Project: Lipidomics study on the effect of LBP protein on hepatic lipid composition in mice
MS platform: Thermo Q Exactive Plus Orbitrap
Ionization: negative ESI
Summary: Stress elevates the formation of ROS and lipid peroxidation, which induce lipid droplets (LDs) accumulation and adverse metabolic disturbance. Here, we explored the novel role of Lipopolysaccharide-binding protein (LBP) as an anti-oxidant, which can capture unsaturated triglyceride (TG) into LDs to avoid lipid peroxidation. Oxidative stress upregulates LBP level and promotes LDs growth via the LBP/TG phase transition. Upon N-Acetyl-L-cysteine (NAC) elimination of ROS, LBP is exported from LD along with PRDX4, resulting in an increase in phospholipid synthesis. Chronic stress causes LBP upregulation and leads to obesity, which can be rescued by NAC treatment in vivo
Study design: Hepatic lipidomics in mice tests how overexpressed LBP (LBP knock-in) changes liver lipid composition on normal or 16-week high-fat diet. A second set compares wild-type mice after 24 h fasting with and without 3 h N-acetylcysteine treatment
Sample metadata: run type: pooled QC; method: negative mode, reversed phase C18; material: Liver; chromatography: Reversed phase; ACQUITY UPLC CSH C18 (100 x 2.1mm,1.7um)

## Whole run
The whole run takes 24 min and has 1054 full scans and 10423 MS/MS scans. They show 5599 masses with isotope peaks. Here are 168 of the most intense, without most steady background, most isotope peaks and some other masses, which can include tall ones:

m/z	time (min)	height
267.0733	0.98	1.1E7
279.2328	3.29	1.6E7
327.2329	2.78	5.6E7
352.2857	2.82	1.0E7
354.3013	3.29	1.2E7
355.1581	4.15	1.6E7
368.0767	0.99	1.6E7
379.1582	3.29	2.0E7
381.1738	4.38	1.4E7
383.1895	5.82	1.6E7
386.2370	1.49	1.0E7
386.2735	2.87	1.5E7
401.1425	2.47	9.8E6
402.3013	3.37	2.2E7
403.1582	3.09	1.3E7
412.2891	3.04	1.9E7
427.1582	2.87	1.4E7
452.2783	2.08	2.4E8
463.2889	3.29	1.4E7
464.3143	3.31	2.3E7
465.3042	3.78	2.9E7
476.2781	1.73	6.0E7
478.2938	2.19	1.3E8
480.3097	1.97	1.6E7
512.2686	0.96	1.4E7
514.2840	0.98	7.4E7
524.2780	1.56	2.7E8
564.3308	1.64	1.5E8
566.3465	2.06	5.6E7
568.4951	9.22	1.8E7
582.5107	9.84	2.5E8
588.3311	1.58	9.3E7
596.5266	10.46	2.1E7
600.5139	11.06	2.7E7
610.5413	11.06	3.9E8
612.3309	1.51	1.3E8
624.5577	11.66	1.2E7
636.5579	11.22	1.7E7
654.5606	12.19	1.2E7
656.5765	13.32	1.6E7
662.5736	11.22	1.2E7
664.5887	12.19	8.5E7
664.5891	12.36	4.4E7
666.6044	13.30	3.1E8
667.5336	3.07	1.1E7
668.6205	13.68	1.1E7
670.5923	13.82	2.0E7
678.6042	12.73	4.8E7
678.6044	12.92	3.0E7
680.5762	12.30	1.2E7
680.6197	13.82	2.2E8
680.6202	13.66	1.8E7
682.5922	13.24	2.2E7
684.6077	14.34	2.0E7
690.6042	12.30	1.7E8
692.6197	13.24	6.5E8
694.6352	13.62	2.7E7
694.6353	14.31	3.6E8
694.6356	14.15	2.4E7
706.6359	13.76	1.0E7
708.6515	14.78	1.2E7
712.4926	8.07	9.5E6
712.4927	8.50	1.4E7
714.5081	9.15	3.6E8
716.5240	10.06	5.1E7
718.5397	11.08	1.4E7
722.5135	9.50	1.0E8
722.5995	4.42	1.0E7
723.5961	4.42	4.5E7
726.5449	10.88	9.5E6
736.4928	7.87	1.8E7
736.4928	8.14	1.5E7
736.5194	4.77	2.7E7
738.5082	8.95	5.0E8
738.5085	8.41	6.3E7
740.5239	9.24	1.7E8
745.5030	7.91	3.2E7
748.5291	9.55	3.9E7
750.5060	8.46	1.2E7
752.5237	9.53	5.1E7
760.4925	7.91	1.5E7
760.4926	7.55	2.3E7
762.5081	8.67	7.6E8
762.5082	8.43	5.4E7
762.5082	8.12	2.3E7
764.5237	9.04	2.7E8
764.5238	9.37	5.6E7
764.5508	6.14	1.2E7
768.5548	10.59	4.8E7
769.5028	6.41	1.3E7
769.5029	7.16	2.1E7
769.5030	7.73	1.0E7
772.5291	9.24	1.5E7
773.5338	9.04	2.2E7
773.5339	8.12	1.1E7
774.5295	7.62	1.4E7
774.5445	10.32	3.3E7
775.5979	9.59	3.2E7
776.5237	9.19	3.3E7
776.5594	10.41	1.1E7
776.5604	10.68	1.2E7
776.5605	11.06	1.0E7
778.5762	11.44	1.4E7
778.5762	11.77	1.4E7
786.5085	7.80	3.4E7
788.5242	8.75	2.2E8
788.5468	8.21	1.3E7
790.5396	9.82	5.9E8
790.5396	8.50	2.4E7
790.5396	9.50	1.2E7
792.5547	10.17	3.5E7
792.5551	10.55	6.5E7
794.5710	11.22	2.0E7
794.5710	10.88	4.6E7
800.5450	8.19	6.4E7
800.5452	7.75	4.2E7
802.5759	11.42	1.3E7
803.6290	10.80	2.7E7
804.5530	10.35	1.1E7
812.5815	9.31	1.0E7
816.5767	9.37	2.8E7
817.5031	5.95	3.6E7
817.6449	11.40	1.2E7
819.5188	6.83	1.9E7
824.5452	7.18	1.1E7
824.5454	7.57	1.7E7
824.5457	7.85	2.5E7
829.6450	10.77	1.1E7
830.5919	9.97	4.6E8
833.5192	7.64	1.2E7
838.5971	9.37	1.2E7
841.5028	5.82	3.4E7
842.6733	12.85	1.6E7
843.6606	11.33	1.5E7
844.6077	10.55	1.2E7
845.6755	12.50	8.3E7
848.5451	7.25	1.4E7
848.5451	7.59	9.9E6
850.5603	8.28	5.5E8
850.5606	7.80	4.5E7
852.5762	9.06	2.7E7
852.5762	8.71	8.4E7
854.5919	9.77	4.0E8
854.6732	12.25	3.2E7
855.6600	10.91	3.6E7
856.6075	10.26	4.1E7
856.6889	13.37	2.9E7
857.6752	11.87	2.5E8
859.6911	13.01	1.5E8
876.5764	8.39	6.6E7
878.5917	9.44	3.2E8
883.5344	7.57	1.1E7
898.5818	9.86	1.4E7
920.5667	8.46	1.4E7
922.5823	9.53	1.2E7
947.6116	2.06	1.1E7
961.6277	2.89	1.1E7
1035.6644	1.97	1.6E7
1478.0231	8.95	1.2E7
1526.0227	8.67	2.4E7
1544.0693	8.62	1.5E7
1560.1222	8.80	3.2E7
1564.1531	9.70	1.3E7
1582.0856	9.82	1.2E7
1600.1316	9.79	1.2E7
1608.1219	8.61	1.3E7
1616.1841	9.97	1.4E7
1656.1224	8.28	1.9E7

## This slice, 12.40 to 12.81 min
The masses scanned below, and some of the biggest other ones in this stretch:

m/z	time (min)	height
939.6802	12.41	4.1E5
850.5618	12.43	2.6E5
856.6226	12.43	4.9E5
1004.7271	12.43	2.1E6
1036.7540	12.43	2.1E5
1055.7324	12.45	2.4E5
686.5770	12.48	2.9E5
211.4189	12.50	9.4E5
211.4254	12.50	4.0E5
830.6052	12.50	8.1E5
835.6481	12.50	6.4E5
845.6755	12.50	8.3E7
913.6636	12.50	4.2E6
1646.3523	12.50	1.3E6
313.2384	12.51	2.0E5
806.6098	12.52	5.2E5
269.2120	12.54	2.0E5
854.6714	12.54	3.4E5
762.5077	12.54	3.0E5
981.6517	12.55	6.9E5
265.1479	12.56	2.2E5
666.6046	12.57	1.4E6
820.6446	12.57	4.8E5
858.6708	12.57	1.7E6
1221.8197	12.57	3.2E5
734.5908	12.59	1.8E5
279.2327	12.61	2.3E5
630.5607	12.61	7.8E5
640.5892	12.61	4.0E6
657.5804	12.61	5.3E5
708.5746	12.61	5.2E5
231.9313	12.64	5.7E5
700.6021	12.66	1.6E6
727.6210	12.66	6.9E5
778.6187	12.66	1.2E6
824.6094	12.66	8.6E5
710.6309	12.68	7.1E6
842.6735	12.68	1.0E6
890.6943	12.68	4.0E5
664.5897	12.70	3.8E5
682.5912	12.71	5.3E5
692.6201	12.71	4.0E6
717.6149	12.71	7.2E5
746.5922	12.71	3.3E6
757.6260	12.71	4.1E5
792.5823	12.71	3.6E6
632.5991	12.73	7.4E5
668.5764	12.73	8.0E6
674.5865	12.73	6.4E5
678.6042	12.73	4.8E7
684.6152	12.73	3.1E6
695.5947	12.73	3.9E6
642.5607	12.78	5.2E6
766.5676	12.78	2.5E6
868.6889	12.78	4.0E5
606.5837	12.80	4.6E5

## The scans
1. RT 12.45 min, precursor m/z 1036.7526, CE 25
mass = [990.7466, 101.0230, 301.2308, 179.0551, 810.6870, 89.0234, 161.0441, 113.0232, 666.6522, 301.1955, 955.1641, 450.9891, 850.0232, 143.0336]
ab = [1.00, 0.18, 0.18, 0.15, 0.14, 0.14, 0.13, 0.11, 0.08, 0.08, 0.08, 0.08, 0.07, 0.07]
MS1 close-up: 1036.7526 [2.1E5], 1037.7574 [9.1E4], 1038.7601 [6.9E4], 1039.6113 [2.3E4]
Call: Tentative composition C55H106NO16-.
Peak formulas, by exact mass:
- 990.7466 = C54H104NO14- loss of CH2O2
- 301.1955 = C23H25-
- 179.0551 = C6H11O6-
- 89.0234 = C3H5O3-

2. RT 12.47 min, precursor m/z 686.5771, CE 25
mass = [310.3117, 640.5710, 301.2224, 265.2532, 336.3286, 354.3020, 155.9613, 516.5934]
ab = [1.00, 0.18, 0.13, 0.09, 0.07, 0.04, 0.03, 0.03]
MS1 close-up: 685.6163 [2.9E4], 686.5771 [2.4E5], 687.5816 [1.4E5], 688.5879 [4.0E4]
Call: Ranked ion formulas (unconfirmed): C40H80NO5S- 0.16. Mass differences fit CH2O2 to 640.5710.

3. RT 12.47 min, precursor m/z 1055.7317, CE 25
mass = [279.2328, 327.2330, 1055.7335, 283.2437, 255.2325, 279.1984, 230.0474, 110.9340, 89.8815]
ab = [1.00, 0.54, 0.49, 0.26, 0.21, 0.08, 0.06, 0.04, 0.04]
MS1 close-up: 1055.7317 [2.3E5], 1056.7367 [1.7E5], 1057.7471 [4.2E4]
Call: C62H104O11P-; most likely C62H105O11P as [M-H]-. No structure assigned.
Chance of each structure for C62H105O11P [M-H]-:
- CCC=CCC=CCC=CCC=CCC=CCC=CCCC(=O)OC(COC(=O)CCCCCCCC=CCC=CCCCCC)COP(=O)(O)OCC(CO)OC(=O)CCCCCCCCCCCCCCC (0.23)
- CCC=CCC=CCC=CCC=CCC=CCC=CCCC(=O)OC(COC(=O)CCCCCCCCCCCCCCC)COP(=O)(O)OCC(CO)OC(=O)CCCCCCCC=CCC=CCCCCC (0.19)
- CCC=CCC=CCC=CCC=CCC=CCC=CCCC(=O)OCC(COP(=O)(O)OCC(CO)OC(=O)CCCCCCCCCCCCCCC)OC(=O)CCCCCCCC=CCC=CCCCCC (0.10)
- not listed (0.48)
Peak formulas, by exact mass:
- 1055.7335 = C62H104O11P- precursor
- 327.2330 = C22H31O2-
- 283.2437 = C21H31-
- 279.2328 = C18H31O2-
- 255.2325 = C16H31O2-

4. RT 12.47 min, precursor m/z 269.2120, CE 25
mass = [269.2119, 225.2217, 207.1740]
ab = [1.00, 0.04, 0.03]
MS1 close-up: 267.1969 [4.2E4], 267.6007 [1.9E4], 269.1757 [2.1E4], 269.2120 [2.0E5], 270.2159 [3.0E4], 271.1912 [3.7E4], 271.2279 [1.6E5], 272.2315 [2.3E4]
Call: Tentative composition C16H29O3-.
Peak formulas, by exact mass:
- 269.2119 = C16H29O3- precursor
- 225.2217 = C15H29O- loss of CO2

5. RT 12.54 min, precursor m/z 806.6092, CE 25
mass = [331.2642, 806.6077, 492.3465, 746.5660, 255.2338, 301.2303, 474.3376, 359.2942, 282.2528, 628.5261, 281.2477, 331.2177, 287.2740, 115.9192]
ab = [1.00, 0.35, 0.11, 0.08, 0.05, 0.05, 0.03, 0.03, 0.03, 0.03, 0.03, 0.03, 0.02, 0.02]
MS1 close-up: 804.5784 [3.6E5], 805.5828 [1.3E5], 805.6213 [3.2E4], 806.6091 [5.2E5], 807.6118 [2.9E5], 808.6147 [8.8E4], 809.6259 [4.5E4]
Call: A weak lead: PE O-42:5, C47H86NO7P, [M-H]-.
Peak formulas, by exact mass:
- 806.6077 = C47H85NO7P- precursor
- 492.3465 = C25H51NO6P-
- 331.2642 = C22H35O2-

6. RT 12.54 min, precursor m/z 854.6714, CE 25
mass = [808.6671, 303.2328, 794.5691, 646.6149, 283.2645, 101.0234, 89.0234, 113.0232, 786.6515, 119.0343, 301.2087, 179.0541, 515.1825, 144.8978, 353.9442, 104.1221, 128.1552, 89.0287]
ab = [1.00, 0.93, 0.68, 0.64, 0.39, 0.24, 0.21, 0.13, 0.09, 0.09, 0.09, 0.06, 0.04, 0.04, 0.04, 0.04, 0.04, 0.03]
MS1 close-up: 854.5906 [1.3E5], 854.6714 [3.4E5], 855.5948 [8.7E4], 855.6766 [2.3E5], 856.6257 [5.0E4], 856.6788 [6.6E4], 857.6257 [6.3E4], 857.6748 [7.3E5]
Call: Tentative composition C49H92NO10-. This scan alone may not settle the call.
Peak formulas, by exact mass:
- 808.6671 = C48H90NO8- loss of CH2O2
- 646.6149 = C42H80NO3-
- 303.2328 = C20H31O2-
- 283.2645 = C18H35O2-
- 119.0343 = C4H7O4-
- 101.0234 = C4H5O3-
- 89.0234 = C3H5O3-

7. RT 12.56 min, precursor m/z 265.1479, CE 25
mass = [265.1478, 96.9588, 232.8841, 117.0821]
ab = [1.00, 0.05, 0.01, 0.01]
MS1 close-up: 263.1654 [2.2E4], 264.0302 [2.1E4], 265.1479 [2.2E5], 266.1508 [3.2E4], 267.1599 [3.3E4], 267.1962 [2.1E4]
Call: Tentative composition C12H25O4S-.

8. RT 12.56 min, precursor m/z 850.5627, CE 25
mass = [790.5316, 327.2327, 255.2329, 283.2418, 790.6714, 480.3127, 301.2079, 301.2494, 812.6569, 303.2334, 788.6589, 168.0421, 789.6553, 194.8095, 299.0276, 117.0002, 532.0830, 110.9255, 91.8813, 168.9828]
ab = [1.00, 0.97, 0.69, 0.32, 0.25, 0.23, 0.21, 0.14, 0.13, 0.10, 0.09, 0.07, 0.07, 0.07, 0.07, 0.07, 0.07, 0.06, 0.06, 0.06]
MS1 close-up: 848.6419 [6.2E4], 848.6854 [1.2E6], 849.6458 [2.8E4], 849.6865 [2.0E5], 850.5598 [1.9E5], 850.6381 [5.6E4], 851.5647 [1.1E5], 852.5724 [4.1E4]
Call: The ion is C47H81NO10P-.
Peak formulas, by exact mass:
- 480.3127 = C30H42NO4-
- 327.2327 = C22H31O2-
- 303.2334 = C20H31O2-
- 255.2329 = C16H31O2-
- 168.0421 = C4H11NO4P-

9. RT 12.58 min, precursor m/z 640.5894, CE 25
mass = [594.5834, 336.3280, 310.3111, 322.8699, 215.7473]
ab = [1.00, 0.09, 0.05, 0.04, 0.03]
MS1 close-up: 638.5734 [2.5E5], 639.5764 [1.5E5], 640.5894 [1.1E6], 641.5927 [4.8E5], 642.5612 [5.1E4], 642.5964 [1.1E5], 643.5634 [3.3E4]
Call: The ion is C39H78NO5-. Likely class: Sphingolipids.
Peak formulas, by exact mass:
- 594.5834 = C38H76NO3- loss of CH2O2
- 310.3111 = C20H40NO-

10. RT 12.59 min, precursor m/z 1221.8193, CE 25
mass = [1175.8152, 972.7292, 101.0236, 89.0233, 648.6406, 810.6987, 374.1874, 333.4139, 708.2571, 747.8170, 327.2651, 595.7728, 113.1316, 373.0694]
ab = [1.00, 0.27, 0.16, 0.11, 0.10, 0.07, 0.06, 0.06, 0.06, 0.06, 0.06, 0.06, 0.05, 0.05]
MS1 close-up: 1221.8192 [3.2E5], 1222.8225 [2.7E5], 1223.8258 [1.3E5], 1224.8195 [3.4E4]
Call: The ion is C63H117N2O20-. This scan alone may not settle the call.
Peak formulas, by exact mass:
- 1175.8152 = C62H115N2O18- loss of CH2O2
- 810.6987 = C52H92NO5-
- 327.2651 = C18H35N2O3-
- 101.0236 = C4H5O3-

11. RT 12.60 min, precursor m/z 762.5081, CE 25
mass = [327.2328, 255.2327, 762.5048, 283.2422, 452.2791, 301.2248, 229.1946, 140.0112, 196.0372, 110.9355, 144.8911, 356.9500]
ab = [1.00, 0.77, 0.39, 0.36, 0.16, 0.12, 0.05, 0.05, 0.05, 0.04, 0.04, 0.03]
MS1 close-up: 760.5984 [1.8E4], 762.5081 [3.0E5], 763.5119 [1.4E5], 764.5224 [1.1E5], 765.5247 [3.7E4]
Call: phosphatidylethanolamine; PE 16:0_22:6; C43H74NO8P; [M-H]-.
Peak formulas, by exact mass:
- 762.5048 = C43H73NO8P- precursor
- 327.2328 = C22H31O2-
- 283.2422 = C21H31-
- 255.2327 = C16H31O2-
- 196.0372 = C5H11NO5P-
- 140.0112 = C2H7NO4P-

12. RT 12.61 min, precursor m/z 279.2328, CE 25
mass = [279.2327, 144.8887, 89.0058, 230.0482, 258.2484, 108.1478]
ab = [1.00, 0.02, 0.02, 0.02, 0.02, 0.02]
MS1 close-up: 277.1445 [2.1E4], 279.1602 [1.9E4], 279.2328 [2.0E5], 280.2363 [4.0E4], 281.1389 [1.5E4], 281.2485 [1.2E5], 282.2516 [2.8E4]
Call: Tentative composition C18H31O2-. Possibly formed in the source.

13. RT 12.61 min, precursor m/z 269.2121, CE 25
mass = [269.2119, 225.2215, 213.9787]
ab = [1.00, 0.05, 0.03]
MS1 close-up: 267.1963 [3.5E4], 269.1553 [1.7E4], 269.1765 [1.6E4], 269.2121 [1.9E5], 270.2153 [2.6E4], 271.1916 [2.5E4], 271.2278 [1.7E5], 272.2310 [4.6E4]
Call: The ion is C16H29O3-. This scan alone may not settle the call.
Peak formulas, by exact mass:
- 269.2119 = C16H29O3- precursor
- 225.2215 = C15H29O- loss of CO2

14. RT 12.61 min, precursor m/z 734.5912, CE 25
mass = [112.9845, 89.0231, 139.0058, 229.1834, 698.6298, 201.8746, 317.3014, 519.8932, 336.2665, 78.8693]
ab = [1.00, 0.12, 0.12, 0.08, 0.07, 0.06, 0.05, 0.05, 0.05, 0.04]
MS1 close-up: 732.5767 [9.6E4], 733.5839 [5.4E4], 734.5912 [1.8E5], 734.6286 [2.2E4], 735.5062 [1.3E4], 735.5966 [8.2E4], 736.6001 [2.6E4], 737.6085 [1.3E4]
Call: Tentative composition C42H81NNaO7-. This ion alone may not settle the call.
Peak formulas, by exact mass:
- 112.9845 = C2H2NaO4-

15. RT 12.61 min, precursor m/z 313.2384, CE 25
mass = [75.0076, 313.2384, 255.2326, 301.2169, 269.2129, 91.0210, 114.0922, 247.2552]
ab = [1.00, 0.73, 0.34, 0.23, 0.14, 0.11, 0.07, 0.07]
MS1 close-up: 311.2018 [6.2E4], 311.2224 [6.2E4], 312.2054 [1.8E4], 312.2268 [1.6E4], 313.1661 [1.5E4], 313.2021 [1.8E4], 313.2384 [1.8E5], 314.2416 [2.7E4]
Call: C18H33O4-; most likely C18H34O4 as [M-H]-. No structure assigned.

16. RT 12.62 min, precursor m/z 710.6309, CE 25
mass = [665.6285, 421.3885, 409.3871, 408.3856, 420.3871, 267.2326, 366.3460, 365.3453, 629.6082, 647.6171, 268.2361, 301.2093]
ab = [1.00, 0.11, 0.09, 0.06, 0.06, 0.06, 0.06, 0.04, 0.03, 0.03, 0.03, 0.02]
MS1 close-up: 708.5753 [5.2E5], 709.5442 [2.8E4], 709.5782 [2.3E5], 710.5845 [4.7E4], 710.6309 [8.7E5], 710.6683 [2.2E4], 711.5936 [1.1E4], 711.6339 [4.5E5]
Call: Tentative composition C43H84NO6-. This ion alone may not settle the call.

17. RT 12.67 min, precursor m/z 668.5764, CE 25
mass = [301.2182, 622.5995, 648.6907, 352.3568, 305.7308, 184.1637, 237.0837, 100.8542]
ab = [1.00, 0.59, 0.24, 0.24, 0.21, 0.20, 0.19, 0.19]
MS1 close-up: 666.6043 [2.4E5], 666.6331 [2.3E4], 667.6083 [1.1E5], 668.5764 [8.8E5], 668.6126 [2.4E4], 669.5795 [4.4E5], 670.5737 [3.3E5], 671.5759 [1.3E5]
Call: Tentative composition C41H79ClNO3-. This ion alone may not settle the call.

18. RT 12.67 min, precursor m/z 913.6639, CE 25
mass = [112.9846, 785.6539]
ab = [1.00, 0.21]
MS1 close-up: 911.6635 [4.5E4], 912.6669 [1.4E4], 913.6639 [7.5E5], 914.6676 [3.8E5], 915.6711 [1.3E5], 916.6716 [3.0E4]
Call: Tentative composition C48H95N2NaO10P-. This ion alone may not settle the call.
Peak formulas, by exact mass:
- 785.6539 = C45H90N2O6P-
- 112.9846 = C2H2NaO4-

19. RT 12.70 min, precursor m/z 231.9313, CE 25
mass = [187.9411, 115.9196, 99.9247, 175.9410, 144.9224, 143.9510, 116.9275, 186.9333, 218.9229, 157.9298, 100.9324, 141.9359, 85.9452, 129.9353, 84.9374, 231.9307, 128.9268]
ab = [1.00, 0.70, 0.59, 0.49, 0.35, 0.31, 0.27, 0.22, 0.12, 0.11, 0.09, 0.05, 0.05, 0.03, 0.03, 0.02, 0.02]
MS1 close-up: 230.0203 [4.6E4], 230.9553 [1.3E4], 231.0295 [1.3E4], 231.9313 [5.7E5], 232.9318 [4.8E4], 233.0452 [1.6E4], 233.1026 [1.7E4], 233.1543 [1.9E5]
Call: Reads as inorganic or metal-containing ion.

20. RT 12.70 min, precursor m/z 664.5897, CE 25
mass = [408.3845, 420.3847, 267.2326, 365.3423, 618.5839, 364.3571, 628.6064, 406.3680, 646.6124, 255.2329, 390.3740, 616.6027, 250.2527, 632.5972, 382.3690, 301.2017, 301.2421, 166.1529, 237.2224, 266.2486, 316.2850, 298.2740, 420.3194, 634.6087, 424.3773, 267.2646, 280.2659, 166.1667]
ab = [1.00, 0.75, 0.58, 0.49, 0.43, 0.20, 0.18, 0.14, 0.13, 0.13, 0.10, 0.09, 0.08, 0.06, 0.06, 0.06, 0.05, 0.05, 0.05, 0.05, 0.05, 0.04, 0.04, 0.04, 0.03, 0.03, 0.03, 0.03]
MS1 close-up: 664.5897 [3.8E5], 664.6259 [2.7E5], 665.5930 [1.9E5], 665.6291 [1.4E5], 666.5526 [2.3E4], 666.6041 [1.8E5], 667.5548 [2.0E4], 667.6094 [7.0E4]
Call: Tentative composition C41H78NO5-.
Peak formulas, by exact mass:
- 618.5839 = C40H76NO3- loss of CH2O2
- 420.3847 = C27H50NO2-
- 408.3845 = C26H50NO2-
- 406.3680 = C26H48NO2-
- 390.3740 = C26H48NO-
- 382.3690 = C24H48NO2-
- 365.3423 = C24H45O2-
- 364.3571 = C24H46NO-
- 316.2850 = C18H38NO3-
- 301.2017 = C16H29O5-
- 298.2740 = C18H36NO2-
- 267.2326 = C17H31O2-
- 266.2486 = C17H32NO-
- 255.2329 = C16H31O2-
- 237.2224 = C16H29O-

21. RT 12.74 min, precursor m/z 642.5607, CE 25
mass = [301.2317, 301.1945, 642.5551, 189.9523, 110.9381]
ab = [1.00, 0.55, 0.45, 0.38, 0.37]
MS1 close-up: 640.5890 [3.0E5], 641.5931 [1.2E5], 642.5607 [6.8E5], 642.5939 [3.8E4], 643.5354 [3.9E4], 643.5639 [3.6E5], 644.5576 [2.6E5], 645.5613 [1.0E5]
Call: Tentative composition C39H77ClNO3-. This ion alone may not settle the call.

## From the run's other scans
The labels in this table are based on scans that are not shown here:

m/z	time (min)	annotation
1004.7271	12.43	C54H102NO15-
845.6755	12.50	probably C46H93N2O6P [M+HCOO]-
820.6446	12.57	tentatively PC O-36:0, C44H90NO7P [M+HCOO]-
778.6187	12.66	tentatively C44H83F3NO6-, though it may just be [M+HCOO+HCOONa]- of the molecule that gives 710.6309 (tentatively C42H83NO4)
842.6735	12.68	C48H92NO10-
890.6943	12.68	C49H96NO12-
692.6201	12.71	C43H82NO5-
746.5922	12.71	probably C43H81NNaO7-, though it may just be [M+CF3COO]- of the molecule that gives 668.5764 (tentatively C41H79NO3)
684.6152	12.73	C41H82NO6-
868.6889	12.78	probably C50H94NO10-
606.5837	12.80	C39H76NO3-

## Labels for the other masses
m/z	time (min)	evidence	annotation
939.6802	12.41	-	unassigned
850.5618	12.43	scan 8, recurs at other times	C47H81NO10P- (perhaps background, or a peak's tail)
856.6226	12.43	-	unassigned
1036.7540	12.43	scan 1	tentatively C55H106NO16-
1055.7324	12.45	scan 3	probably C62H105O11P [M-H]-
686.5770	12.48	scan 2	unassigned
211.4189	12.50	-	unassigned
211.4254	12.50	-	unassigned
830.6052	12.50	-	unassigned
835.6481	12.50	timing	probably [M+Cl]- of the molecule that gives 845.6755 (C46H93N2O6P)
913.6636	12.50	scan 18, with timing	probably [M+HCOO+HCOONa]- of the molecule that gives 845.6755 (C46H93N2O6P)
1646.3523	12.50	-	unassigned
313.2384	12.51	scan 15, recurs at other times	probably C18H34O4 [M-H]- (perhaps background, or a peak's tail)
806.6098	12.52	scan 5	tentatively PE O-42:5, C47H86NO7P [M-H]-
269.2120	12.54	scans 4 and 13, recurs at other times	tentatively C16H29O3- (perhaps background, or a peak's tail)
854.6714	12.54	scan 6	tentatively C49H92NO10-
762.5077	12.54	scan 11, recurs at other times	PE 16:0_22:6, C43H74NO8P [M-H]- (perhaps background, or a peak's tail)
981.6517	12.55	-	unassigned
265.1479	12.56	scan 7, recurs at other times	tentatively C12H25O4S- (perhaps background, or a peak's tail)
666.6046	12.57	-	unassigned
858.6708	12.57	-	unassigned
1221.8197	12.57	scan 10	probably C63H117N2O20-
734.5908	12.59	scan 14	tentatively C42H81NNaO7-
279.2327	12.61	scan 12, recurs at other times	tentatively C18H31O2- (perhaps background, or a peak's tail)
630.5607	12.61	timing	probably [M+Cl]- of the molecule that gives 640.5892 (C38H77NO3)
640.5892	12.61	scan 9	C39H78NO5-, which with 630.5607, 657.5804 and 708.5746 fits [M+HCOO]- of C38H77NO3
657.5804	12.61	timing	probably [M+NO3]- of the molecule that gives 640.5892 (C38H77NO3)
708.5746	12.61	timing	probably [M+HCOO+HCOONa]- of the molecule that gives 640.5892 (C38H77NO3)
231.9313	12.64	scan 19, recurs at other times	probably an inorganic or metal-containing ion (perhaps background, or a peak's tail)
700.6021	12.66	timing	probably [M+Cl]- of the molecule that gives 710.6309 (tentatively C42H83NO4)
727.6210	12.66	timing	probably [M+NO3]- of the molecule that gives 710.6309 (tentatively C42H83NO4)
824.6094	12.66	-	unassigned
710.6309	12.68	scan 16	tentatively C43H84NO6-, which with 700.6021 and 727.6210 fits [M+HCOO]- of C42H83NO4
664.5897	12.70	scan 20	tentatively C41H78NO5-
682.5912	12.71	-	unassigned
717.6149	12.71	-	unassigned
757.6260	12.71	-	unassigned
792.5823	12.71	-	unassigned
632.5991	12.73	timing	probably [M-H]- of the molecule that gives 668.5764 (tentatively C41H79NO3)
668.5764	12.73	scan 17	tentatively C41H79ClNO3-, which with 632.5991, 678.6042 and 695.5947 fits [M+Cl]- of C41H79NO3
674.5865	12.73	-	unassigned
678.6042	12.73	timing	probably [M+HCOO]- of the molecule that gives 668.5764 (tentatively C41H79NO3)
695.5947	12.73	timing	probably [M+NO3]- of the molecule that gives 668.5764 (tentatively C41H79NO3)
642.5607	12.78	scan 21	tentatively C39H77ClNO3-
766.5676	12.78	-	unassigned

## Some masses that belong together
- At 12.50 min, 3 masses probably come from one molecule, C46H93N2O6P: 845.6755 [M+HCOO]-, 835.6481 [M+Cl]- and 913.6636 [M+HCOO+HCOONa]-.
- At 12.61 min, 4 masses probably come from one molecule, C38H77NO3: 640.5892 [M+HCOO]-, 630.5607 [M+Cl]-, 657.5804 [M+NO3]- and 708.5746 [M+HCOO+HCOONa]-.
- At 12.68 min, 3 masses probably come from one molecule, C42H83NO4: 710.6309 [M+HCOO]-, 700.6021 [M+Cl]- and 727.6210 [M+NO3]-.
- At 12.73 min, 4 masses probably come from one molecule, C41H79NO3: 668.5764 [M+Cl]-, 632.5991 [M-H]-, 678.6042 [M+HCOO]- and 695.5947 [M+NO3]-.